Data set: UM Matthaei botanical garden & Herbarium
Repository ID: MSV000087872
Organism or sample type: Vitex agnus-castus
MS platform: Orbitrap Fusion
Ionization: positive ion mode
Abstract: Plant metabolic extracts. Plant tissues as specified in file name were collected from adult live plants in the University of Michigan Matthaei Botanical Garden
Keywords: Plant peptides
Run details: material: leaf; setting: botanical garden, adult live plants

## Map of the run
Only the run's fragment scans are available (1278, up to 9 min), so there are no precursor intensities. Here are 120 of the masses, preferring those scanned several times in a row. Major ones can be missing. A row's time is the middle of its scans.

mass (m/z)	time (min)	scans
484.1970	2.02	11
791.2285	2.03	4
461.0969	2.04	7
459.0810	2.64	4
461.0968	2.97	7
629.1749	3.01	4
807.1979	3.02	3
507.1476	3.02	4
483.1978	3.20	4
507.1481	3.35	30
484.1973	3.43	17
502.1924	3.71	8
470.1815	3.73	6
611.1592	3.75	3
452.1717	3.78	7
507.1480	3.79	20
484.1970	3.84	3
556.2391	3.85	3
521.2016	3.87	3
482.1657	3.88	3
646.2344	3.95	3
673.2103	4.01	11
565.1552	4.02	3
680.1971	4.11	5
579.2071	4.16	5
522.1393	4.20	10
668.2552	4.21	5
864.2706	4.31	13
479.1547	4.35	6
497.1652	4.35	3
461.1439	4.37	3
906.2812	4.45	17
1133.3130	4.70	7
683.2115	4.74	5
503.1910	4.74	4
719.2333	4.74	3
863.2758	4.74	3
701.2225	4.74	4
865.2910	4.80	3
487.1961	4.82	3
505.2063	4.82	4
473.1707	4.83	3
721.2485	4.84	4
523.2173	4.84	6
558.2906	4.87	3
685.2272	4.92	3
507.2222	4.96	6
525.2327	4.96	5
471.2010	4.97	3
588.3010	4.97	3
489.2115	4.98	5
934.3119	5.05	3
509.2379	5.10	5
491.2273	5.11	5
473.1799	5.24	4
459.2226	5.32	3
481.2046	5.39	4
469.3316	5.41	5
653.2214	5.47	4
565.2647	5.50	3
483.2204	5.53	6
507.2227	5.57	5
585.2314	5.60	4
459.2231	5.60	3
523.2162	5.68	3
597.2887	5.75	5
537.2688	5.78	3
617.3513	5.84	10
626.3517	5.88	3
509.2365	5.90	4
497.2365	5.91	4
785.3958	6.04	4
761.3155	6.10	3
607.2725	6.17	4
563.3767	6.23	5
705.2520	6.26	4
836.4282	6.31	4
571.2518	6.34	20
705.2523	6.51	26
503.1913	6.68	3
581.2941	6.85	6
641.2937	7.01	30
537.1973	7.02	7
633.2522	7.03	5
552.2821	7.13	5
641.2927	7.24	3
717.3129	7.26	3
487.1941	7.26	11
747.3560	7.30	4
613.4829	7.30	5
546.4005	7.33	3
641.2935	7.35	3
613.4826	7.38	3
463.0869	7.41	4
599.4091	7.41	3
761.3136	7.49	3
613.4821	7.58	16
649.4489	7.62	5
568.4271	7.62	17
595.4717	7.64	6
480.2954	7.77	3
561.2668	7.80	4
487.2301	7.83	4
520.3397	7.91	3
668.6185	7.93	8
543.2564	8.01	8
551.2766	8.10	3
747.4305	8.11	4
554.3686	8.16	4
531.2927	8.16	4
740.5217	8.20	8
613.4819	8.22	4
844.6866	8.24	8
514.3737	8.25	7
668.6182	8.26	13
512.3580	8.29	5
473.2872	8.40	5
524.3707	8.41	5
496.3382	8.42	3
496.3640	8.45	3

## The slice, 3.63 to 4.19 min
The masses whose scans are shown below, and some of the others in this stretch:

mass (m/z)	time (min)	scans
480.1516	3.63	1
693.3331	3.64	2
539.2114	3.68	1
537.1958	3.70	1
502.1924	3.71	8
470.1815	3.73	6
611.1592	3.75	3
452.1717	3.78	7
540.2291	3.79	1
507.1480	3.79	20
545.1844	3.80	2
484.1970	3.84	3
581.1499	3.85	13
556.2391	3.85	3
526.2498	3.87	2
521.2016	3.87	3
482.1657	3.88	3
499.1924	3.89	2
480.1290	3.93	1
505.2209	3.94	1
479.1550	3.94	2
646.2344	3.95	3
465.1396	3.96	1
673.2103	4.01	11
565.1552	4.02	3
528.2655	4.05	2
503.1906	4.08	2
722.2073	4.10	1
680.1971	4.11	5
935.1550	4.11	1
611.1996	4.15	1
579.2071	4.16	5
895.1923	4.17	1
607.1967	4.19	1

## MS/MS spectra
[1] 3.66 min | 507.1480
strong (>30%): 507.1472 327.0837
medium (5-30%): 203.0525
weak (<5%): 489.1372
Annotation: Likely formula C22H28O12 ([M+Na]+, ion C22H28NaO12+). (p = 0.99).
Assigned peaks: 507.1472 = C22H28NaO12+ (precursor); 489.1372 = C22H26NaO11+ (H2O lost); 327.0837 = C16H16NaO6+; 203.0525 = C6H12NaO6+
Structure candidates for C22H28O12 [M+Na]+, most likely first: O=C(OC1CC(O)(CO)C2C(OC3OC(CO)C(O)C(O)C3O)OC=CC12)c1ccc(O)cc1, p=0.08; 3,4-Dihydrocatalposide, O=C(OC1C2CCOC(OC3OC(CO)C(O)C(O)C3O)C2C2(CO)OC12)c1ccc(O)cc1, p=0.04; other, p=0.88

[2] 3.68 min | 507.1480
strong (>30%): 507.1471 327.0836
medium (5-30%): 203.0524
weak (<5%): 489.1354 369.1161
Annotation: Likely formula C22H28O12 ([M+Na]+, ion C22H28NaO12+). (p = 0.99).
Assigned peaks: 507.1471 = C22H28NaO12+ (precursor); 489.1354 = C22H26NaO11+ (H2O lost); 327.0836 = C16H16NaO6+; 203.0524 = C6H12NaO6+
Structure candidates for C22H28O12 [M+Na]+, most likely first: O=C(OC1CC(O)(CO)C2C(OC3OC(CO)C(O)C(O)C3O)OC=CC12)c1ccc(O)cc1, p=0.08; 3,4-Dihydrocatalposide, O=C(OC1C2CCOC(OC3OC(CO)C(O)C(O)C3O)C2C2(CO)OC12)c1ccc(O)cc1, p=0.04; other, p=0.88

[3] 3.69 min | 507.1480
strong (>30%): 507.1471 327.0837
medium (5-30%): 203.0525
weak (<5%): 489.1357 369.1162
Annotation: Likely formula C22H28O12 ([M+Na]+, ion C22H28NaO12+). (p = 0.99).
Assigned peaks: 507.1471 = C22H28NaO12+ (precursor); 489.1357 = C22H26NaO11+ (H2O lost); 369.1162 = C15H22NaO9+; 327.0837 = C16H16NaO6+; 203.0525 = C6H12NaO6+
Structure candidates for C22H28O12 [M+Na]+, most likely first: O=C(OC1CC(O)(CO)C2C(OC3OC(CO)C(O)C(O)C3O)OC=CC12)c1ccc(O)cc1, p=0.08; 3,4-Dihydrocatalposide, O=C(OC1C2CCOC(OC3OC(CO)C(O)C(O)C3O)C2C2(CO)OC12)c1ccc(O)cc1, p=0.04; other, p=0.88

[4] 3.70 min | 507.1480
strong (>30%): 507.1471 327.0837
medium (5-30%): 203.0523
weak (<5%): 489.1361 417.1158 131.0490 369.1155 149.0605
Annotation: Likely formula C22H28O12 ([M+Na]+, ion C22H28NaO12+). (p = 0.99).
Assigned peaks: 507.1471 = C22H28NaO12+ (precursor); 489.1361 = C22H26NaO11+ (H2O lost); 327.0837 = C16H16NaO6+; 203.0523 = C6H12NaO6+
Structure candidates for C22H28O12 [M+Na]+, most likely first: O=C(OC1CC(O)(CO)C2C(OC3OC(CO)C(O)C(O)C3O)OC=CC12)c1ccc(O)cc1, p=0.08; 3,4-Dihydrocatalposide, O=C(OC1C2CCOC(OC3OC(CO)C(O)C(O)C3O)C2C2(CO)OC12)c1ccc(O)cc1, p=0.04; other, p=0.88

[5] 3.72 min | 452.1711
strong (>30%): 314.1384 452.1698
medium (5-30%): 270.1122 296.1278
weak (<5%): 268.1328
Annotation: Level 4: C25H25NO7 | [M+H]+.
Assigned peaks: 452.1698 = C25H26NO7+ (precursor); 314.1384 = C18H20NO4+; 296.1278 = C18H18NO3+; 270.1122 = C16H16NO3+

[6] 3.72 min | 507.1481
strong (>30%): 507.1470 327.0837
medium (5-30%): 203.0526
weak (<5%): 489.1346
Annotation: Likely formula C22H28O12 ([M+Na]+, ion C22H28NaO12+). (p = 0.99).
Assigned peaks: 507.1470 = C22H28NaO12+ (precursor); 327.0837 = C16H16NaO6+; 203.0526 = C6H12NaO6+
Structure candidates for C22H28O12 [M+Na]+, most likely first: O=C(OC1CC(O)(CO)C2C(OC3OC(CO)C(O)C(O)C3O)OC=CC12)c1ccc(O)cc1, p=0.08; 3,4-Dihydrocatalposide, O=C(OC1C2CCOC(OC3OC(CO)C(O)C(O)C3O)C2C2(CO)OC12)c1ccc(O)cc1, p=0.04; other, p=0.88

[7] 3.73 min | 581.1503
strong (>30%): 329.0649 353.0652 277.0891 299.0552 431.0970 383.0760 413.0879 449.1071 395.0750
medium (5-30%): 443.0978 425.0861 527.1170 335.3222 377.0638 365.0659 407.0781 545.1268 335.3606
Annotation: The ion is C26H29O15+. (p = 1.00). Class: Flavonoids.
Assigned peaks: 545.1268 = C26H25O13+ (2 H2O lost); 527.1170 = C26H23O12+ (3 H2O lost); 449.1071 = C21H21O11+; 443.0978 = C22H19O10+; 431.0970 = C21H19O10+; 413.0879 = C21H17O9+; 383.0760 = C20H15O8+; 353.0652 = C19H13O7+; 329.0649 = C17H13O7+; 299.0552 = C16H11O6+

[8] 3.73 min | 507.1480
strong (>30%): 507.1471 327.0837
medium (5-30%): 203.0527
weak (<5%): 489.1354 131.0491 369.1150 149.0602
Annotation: Likely formula C22H28O12 ([M+Na]+, ion C22H28NaO12+). (p = 0.99).
Assigned peaks: 507.1471 = C22H28NaO12+ (precursor); 489.1354 = C22H26NaO11+ (H2O lost); 327.0837 = C16H16NaO6+; 203.0527 = C6H12NaO6+; 131.0491 = C9H7O+
Structure candidates for C22H28O12 [M+Na]+, most likely first: O=C(OC1CC(O)(CO)C2C(OC3OC(CO)C(O)C(O)C3O)OC=CC12)c1ccc(O)cc1, p=0.08; 3,4-Dihydrocatalposide, O=C(OC1C2CCOC(OC3OC(CO)C(O)C(O)C3O)C2C2(CO)OC12)c1ccc(O)cc1, p=0.04; other, p=0.88

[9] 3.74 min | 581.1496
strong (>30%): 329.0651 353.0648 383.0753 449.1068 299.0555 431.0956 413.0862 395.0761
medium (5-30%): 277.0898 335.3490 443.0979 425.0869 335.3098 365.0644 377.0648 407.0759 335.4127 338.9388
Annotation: The ion is C26H29O15+. (p = 1.00). Class: Flavonoids.
Assigned peaks: 449.1068 = C21H21O11+; 443.0979 = C22H19O10+; 431.0956 = C21H19O10+; 413.0862 = C21H17O9+; 383.0753 = C20H15O8+; 353.0648 = C19H13O7+; 329.0651 = C17H13O7+; 299.0555 = C16H11O6+

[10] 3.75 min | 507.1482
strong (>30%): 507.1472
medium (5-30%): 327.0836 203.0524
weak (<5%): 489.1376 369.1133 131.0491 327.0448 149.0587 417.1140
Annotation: Likely formula C22H28O12 ([M+Na]+, ion C22H28NaO12+). (p = 0.99).
Assigned peaks: 507.1472 = C22H28NaO12+ (precursor); 489.1376 = C22H26NaO11+ (H2O lost); 327.0836 = C16H16NaO6+; 203.0524 = C6H12NaO6+; 131.0491 = C9H7O+
Structure candidates for C22H28O12 [M+Na]+, most likely first: O=C(OC1CC(O)(CO)C2C(OC3OC(CO)C(O)C(O)C3O)OC=CC12)c1ccc(O)cc1, p=0.08; 3,4-Dihydrocatalposide, O=C(OC1C2CCOC(OC3OC(CO)C(O)C(O)C3O)C2C2(CO)OC12)c1ccc(O)cc1, p=0.04; other, p=0.88

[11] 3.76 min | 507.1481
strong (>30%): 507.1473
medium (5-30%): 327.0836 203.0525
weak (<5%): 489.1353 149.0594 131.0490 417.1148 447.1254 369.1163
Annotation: Likely formula C22H28O12 ([M+Na]+, ion C22H28NaO12+). (p = 0.99).
Assigned peaks: 507.1473 = C22H28NaO12+ (precursor); 489.1353 = C22H26NaO11+ (H2O lost); 447.1254 = C20H24NaO10+ (C2H4O2 lost); 417.1148 = C19H22NaO9+ (C3H6O3 lost); 327.0836 = C16H16NaO6+; 203.0525 = C6H12NaO6+; 149.0594 = C9H9O2+; 131.0490 = C9H7O+
Structure candidates for C22H28O12 [M+Na]+, most likely first: O=C(OC1CC(O)(CO)C2C(OC3OC(CO)C(O)C(O)C3O)OC=CC12)c1ccc(O)cc1, p=0.08; 3,4-Dihydrocatalposide, O=C(OC1C2CCOC(OC3OC(CO)C(O)C(O)C3O)C2C2(CO)OC12)c1ccc(O)cc1, p=0.04; other, p=0.88

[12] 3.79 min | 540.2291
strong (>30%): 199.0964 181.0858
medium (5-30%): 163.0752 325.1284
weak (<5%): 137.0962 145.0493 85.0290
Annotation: The ion is C22H38NO14+. (p = 1.00). Class: Prenol lipids.
Assigned peaks: 199.0964 = C10H15O4+; 181.0858 = C10H13O3+; 163.0752 = C10H11O2+; 145.0493 = C6H9O4+; 137.0962 = C9H13O+

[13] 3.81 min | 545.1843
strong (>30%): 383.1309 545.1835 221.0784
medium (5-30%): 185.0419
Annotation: Likely formula C22H34O14 ([M+Na]+, ion C22H34NaO14+). (p = 0.99).
Assigned peaks: 545.1835 = C22H34NaO14+ (precursor); 383.1309 = C16H24NaO9+; 221.0784 = C10H14NaO4+; 185.0419 = C6H10NaO5+
Structure candidates for C22H34O14 [M+Na]+, most likely first: CC1CCC2C(C(=O)OC3OC(CO)C(O)C(O)C3O)=COC(OC3OC(CO)C(O)C(O)C3O)C12, p=0.10; other, p=0.90

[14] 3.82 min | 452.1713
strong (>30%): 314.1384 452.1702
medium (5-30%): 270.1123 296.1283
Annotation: Formula candidates: C20H31NNaO7S+, score 0.27. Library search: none.

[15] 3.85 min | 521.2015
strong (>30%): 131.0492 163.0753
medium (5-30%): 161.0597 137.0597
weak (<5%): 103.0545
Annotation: The ion is C26H33O11+. (p = 1.00).
Assigned peaks: 163.0753 = C10H11O2+; 161.0597 = C10H9O2+; 137.0597 = C8H9O2+; 131.0492 = C9H7O+

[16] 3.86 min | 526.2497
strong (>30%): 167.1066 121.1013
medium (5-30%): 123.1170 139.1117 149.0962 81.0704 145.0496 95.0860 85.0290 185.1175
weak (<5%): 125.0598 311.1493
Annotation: [M+NH4]+ of C22H36O13; a weak lead is CC(=CCOC1OC(CO)C(O)C(O)C1O)CCC=C(C)C(=O)OC1OC(CO)C(O)C(O)C1O or something close to it. (p = 0.51).
Assigned peaks: 185.1175 = C10H17O3+; 167.1066 = C10H15O2+; 149.0962 = C10H13O+; 145.0496 = C6H9O4+; 139.1117 = C9H15O+; 123.1170 = C9H15+; 121.1013 = C9H13+; 95.0860 = C7H11+; 85.0290 = C4H5O2+; 81.0704 = C6H9+
Structure candidates for C22H36O13 [M+NH4]+, most likely first: CC(=CCOC1OC(CO)C(O)C(O)C1O)CCC=C(C)C(=O)OC1OC(CO)C(O)C(O)C1O, p=0.20; 6-O-Oleuropeoylsucrose, CC(C)(O)C1CC=C(C(=O)OCC2OC(OC3(CO)OC(CO)C(O)C3O)C(O)C(O)C2O)CC1, p=0.03; other, p=0.77

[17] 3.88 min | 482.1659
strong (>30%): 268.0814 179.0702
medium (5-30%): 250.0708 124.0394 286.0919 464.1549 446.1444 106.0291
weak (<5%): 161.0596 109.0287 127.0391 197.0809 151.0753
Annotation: The ion is C22H28NO11+. (p = 0.99). Class: Prenol lipids.
Assigned peaks: 464.1549 = C22H26NO10+ (H2O lost); 446.1444 = C22H24NO9+ (2 H2O lost); 286.0919 = C12H16NO7+; 268.0814 = C12H14NO6+; 250.0708 = C12H12NO5+; 179.0702 = C10H11O3+; 161.0596 = C10H9O2+; 124.0394 = C6H6NO2+; 109.0287 = C6H5O2+; 106.0291 = C6H4NO+

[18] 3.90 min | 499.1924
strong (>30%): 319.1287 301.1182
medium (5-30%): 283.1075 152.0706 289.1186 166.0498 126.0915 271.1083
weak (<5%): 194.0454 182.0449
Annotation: Likely formula C22H30N2O11 ([M+H]+, ion C22H31N2O11+). (p = 0.86).
Assigned peaks: 319.1287 = C16H19N2O5+; 301.1182 = C16H17N2O4+; 289.1186 = C15H17N2O4+; 271.1083 = C15H15N2O3+; 194.0454 = C9H8NO4+; 182.0449 = C8H8NO4+; 166.0498 = C8H8NO3+; 152.0706 = C8H10NO2+; 126.0915 = C7H12NO+

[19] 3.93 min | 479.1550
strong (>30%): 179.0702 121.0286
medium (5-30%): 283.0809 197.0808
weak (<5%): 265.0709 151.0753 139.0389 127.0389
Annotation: The ion is C23H27O11+. (p = 1.00).
Assigned peaks: 283.0809 = C13H15O7+; 197.0808 = C10H13O4+; 179.0702 = C10H11O3+; 121.0286 = C7H5O2+

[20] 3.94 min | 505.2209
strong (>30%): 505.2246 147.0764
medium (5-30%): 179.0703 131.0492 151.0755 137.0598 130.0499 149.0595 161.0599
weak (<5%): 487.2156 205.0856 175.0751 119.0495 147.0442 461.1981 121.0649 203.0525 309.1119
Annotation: By mass alone: 147.0764 C5H11N2O3+, 130.0499 C5H8NO3+, 121.0649 C8H9O+. Formula candidates: C22H37N2O9S+, score 0.20. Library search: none.

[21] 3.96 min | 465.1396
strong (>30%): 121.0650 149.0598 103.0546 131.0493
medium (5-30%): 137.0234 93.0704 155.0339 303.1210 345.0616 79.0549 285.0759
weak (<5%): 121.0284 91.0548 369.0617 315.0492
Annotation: [M+H-H2O]+ of C22H26O12; a weak lead is O=C(OCC1=CC(O)C2C=COC(OC3OC(CO)C(O)C(O)C3O)C12)c1ccc(O)c(O)c1 or something close to it. (p = 0.51).
Assigned peaks: 345.0616 = C17H13O8+; 285.0759 = C16H13O5+; 155.0339 = C7H7O4+; 149.0598 = C9H9O2+; 137.0234 = C7H5O3+; 131.0493 = C9H7O+; 121.0650 = C8H9O+; 103.0546 = C8H7+; 93.0704 = C7H9+; 79.0549 = C6H7+
Structure candidates for C22H26O12 [M+H-H2O]+, most likely first: O=C(OCC1=CC(O)C2C=COC(OC3OC(CO)C(O)C(O)C3O)C12)c1ccc(O)c(O)c1, p=0.19; O=C(OCC1=CC2C(OC3OC(CO)C(O)C(O)C3O)OC=CC2C1O)c1ccc(O)c(O)c1 (in silico), p=0.04; other, p=0.77

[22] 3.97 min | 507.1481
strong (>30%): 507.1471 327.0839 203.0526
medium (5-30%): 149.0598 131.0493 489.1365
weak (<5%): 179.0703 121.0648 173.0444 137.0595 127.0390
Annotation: Likely formula C22H28O12 ([M+Na]+, ion C22H28NaO12+). (p = 0.96).
Assigned peaks: 507.1471 = C22H28NaO12+ (precursor); 489.1365 = C22H26NaO11+ (H2O lost); 327.0839 = C16H16NaO6+; 203.0526 = C6H12NaO6+; 179.0703 = C10H11O3+; 173.0444 = C7H9O5+; 149.0598 = C9H9O2+; 137.0595 = C8H9O2+; 131.0493 = C9H7O+; 127.0390 = C6H7O3+; 121.0648 = C8H9O+
Structure candidates for C22H28O12 [M+Na]+, most likely first: O=C(OC1CC(O)(CO)C2C(OC3OC(CO)C(O)C(O)C3O)OC=CC12)c1ccc(O)cc1, p=0.08; 3,4-Dihydrocatalposide, O=C(OC1C2CCOC(OC3OC(CO)C(O)C(O)C3O)C2C2(CO)OC12)c1ccc(O)cc1, p=0.04; other, p=0.88

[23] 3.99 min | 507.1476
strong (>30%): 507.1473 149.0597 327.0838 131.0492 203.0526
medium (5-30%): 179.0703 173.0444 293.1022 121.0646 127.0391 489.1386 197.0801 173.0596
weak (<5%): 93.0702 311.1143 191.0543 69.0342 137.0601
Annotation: Ion formula probably C22H28NaO12+. Another ion of the same compound would help confirm this. (p = 0.83).
Assigned peaks: 507.1473 = C22H28NaO12+ (precursor); 489.1386 = C22H26NaO11+ (H2O lost); 327.0838 = C16H16NaO6+; 311.1143 = C15H19O7+; 293.1022 = C15H17O6+; 203.0526 = C6H12NaO6+; 197.0801 = C10H13O4+; 191.0543 = C7H11O6+; 179.0703 = C10H11O3+; 173.0596 = C11H9O2+; 173.0444 = C7H9O5+; 149.0597 = C9H9O2+; 137.0601 = C8H9O2+; 131.0492 = C9H7O+; 127.0391 = C6H7O3+; 121.0646 = C8H9O+; 93.0702 = C7H9+; 69.0342 = C4H5O+

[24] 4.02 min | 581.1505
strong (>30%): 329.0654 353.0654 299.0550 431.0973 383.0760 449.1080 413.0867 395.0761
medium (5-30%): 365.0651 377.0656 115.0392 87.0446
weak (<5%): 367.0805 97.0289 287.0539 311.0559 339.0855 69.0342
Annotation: The ion is C26H29O15+. (p = 1.00).
Assigned peaks: 449.1080 = C21H21O11+; 431.0973 = C21H19O10+; 413.0867 = C21H17O9+; 383.0760 = C20H15O8+; 367.0805 = C20H15O7+; 353.0654 = C19H13O7+; 339.0855 = C19H15O6+; 329.0654 = C17H13O7+; 311.0559 = C17H11O6+; 299.0550 = C16H11O6+; 287.0539 = C15H11O6+; 115.0392 = C5H7O3+; 97.0289 = C5H5O2+; 87.0446 = C4H7O2+

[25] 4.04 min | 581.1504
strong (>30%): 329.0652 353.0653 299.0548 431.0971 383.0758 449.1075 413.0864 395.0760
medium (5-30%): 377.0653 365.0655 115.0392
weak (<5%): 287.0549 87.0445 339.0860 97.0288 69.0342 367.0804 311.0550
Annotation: The ion is C26H29O15+. (p = 1.00). Class: Flavonoids.
Assigned peaks: 449.1075 = C21H21O11+; 431.0971 = C21H19O10+; 413.0864 = C21H17O9+; 383.0758 = C20H15O8+; 353.0653 = C19H13O7+; 339.0860 = C19H15O6+; 329.0652 = C17H13O7+; 299.0548 = C16H11O6+; 287.0549 = C15H11O6+; 115.0392 = C5H7O3+; 97.0288 = C5H5O2+; 87.0445 = C4H7O2+; 69.0342 = C4H5O+

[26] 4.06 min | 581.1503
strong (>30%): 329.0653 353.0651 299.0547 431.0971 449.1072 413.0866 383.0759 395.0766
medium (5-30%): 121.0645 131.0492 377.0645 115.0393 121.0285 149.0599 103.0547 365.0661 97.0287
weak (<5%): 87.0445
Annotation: The ion is C26H29O15+. (p = 1.00). Class: Flavonoids.
Assigned peaks: 449.1072 = C21H21O11+; 431.0971 = C21H19O10+; 413.0866 = C21H17O9+; 383.0759 = C20H15O8+; 353.0651 = C19H13O7+; 329.0653 = C17H13O7+; 299.0547 = C16H11O6+; 149.0599 = C9H9O2+; 131.0492 = C9H7O+; 121.0645 = C8H9O+; 121.0285 = C7H5O2+; 115.0393 = C5H7O3+; 103.0547 = C8H7+; 97.0287 = C5H5O2+; 87.0445 = C4H7O2+

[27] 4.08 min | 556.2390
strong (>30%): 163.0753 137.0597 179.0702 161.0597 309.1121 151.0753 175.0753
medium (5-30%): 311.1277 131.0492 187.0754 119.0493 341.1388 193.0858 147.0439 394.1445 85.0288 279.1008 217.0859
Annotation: [M+NH4]+ of C26H34O12; a weak lead is COc1cc(C(OC2OC(CO)C(O)C(O)C2O)C(CO)Oc2ccc(C=CCO)cc2OC)ccc1O or something close to it. (p = 0.53).
Assigned peaks: 279.1008 = C18H15O3+; 217.0859 = C13H13O3+; 193.0858 = C11H13O3+; 187.0754 = C12H11O2+; 179.0702 = C10H11O3+; 175.0753 = C11H11O2+; 163.0753 = C10H11O2+; 161.0597 = C10H9O2+; 151.0753 = C9H11O2+; 147.0439 = C9H7O2+; 137.0597 = C8H9O2+; 131.0492 = C9H7O+; 119.0493 = C8H7O+; 85.0288 = C4H5O2+

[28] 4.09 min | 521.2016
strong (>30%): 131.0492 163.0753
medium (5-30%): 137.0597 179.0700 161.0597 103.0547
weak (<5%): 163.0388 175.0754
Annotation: The ion is C26H33O11+. (p = 1.00).
Assigned peaks: 179.0700 = C10H11O3+; 163.0753 = C10H11O2+; 163.0388 = C9H7O3+; 161.0597 = C10H9O2+; 137.0597 = C8H9O2+; 131.0492 = C9H7O+; 103.0547 = C8H7+

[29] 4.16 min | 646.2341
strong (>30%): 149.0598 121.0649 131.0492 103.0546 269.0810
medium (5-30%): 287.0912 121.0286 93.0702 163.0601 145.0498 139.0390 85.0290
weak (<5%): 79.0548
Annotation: Likely formula C28H36O16 ([M+NH4]+, ion C28H40NO16+). (p = 0.99).
Assigned peaks: 287.0912 = C16H15O5+; 269.0810 = C16H13O4+; 163.0601 = C6H11O5+; 149.0598 = C9H9O2+; 145.0498 = C6H9O4+; 139.0390 = C7H7O3+; 131.0492 = C9H7O+; 121.0649 = C8H9O+; 121.0286 = C7H5O2+; 103.0546 = C8H7+; 93.0702 = C7H9+; 85.0290 = C4H5O2+; 79.0548 = C6H7+
Structure candidates for C28H36O16 [M+NH4]+, most likely first: O=C(OCC1=CC(OC2OC(CO)C(O)C(O)C2O)C2C=COC(OC3OC(CO)C(O)C(O)C3O)C12)c1ccc(O)cc1 (in silico), p=0.07; O=C(OCC1=CC(O)C2C=COC(OC3OC(COC4OC(CO)C(O)C(O)C4O)C(O)C(O)C3O)C12)c1ccc(O)cc1 (in silico), p=0.03; other, p=0.90

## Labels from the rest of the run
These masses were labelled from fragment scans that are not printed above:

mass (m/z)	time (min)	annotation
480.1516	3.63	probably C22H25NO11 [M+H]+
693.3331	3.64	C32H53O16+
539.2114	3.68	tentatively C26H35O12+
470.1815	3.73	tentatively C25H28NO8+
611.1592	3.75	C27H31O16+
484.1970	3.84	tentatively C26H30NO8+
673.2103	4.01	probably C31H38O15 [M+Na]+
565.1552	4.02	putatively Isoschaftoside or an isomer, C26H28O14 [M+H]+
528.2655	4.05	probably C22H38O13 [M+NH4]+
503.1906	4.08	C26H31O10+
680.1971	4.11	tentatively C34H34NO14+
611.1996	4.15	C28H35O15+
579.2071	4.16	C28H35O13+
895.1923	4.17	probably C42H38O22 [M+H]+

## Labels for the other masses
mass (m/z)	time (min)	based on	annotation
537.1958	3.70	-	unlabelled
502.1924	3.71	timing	probably [M+NH4]+ of the molecule that gives 507.1480 (C22H28O12)
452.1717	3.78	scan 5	probably C25H25NO7 [M+H]+
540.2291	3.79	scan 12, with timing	probably [M+NH4]+ of the molecule that gives 545.1844 (C22H34O14)
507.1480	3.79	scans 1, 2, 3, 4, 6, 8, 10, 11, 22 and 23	probably C22H28O12 [M+Na]+
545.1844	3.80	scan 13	probably C22H34O14 [M+Na]+
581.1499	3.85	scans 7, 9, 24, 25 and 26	C26H29O15+
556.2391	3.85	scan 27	tentatively COc1cc(C(OC2OC(CO)C(O)C(O)C2O)C(CO)Oc2ccc(C=CCO)cc2OC)ccc1O or an isomer, C26H34O12 [M+NH4]+
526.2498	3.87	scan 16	tentatively CC(=CCOC1OC(CO)C(O)C(O)C1O)CCC=C(C)C(=O)OC1OC(CO)C(O)C(O)C1O or an isomer, C22H36O13 [M+NH4]+
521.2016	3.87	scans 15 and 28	C26H33O11+
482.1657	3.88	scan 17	C22H28NO11+
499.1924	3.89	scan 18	probably C22H30N2O11 [M+H]+
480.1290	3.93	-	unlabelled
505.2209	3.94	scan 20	unlabelled
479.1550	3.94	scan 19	C23H27O11+
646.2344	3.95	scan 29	probably C28H36O16 [M+NH4]+
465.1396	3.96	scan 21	tentatively O=C(OCC1=CC(O)C2C=COC(OC3OC(CO)C(O)C(O)C3O)C12)c1ccc(O)c(O)c1 or an isomer, C22H26O12 [M+H-H2O]+
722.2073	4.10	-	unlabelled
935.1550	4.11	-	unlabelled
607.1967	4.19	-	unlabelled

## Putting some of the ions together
- At 3.79 min, 2 masses probably come from one molecule, C22H28O12: 507.1480 [M+Na]+ and 502.1924 [M+NH4]+.
- At 3.80 min, 2 masses probably come from one molecule, C22H34O14: 545.1844 [M+Na]+ and 540.2291 [M+NH4]+.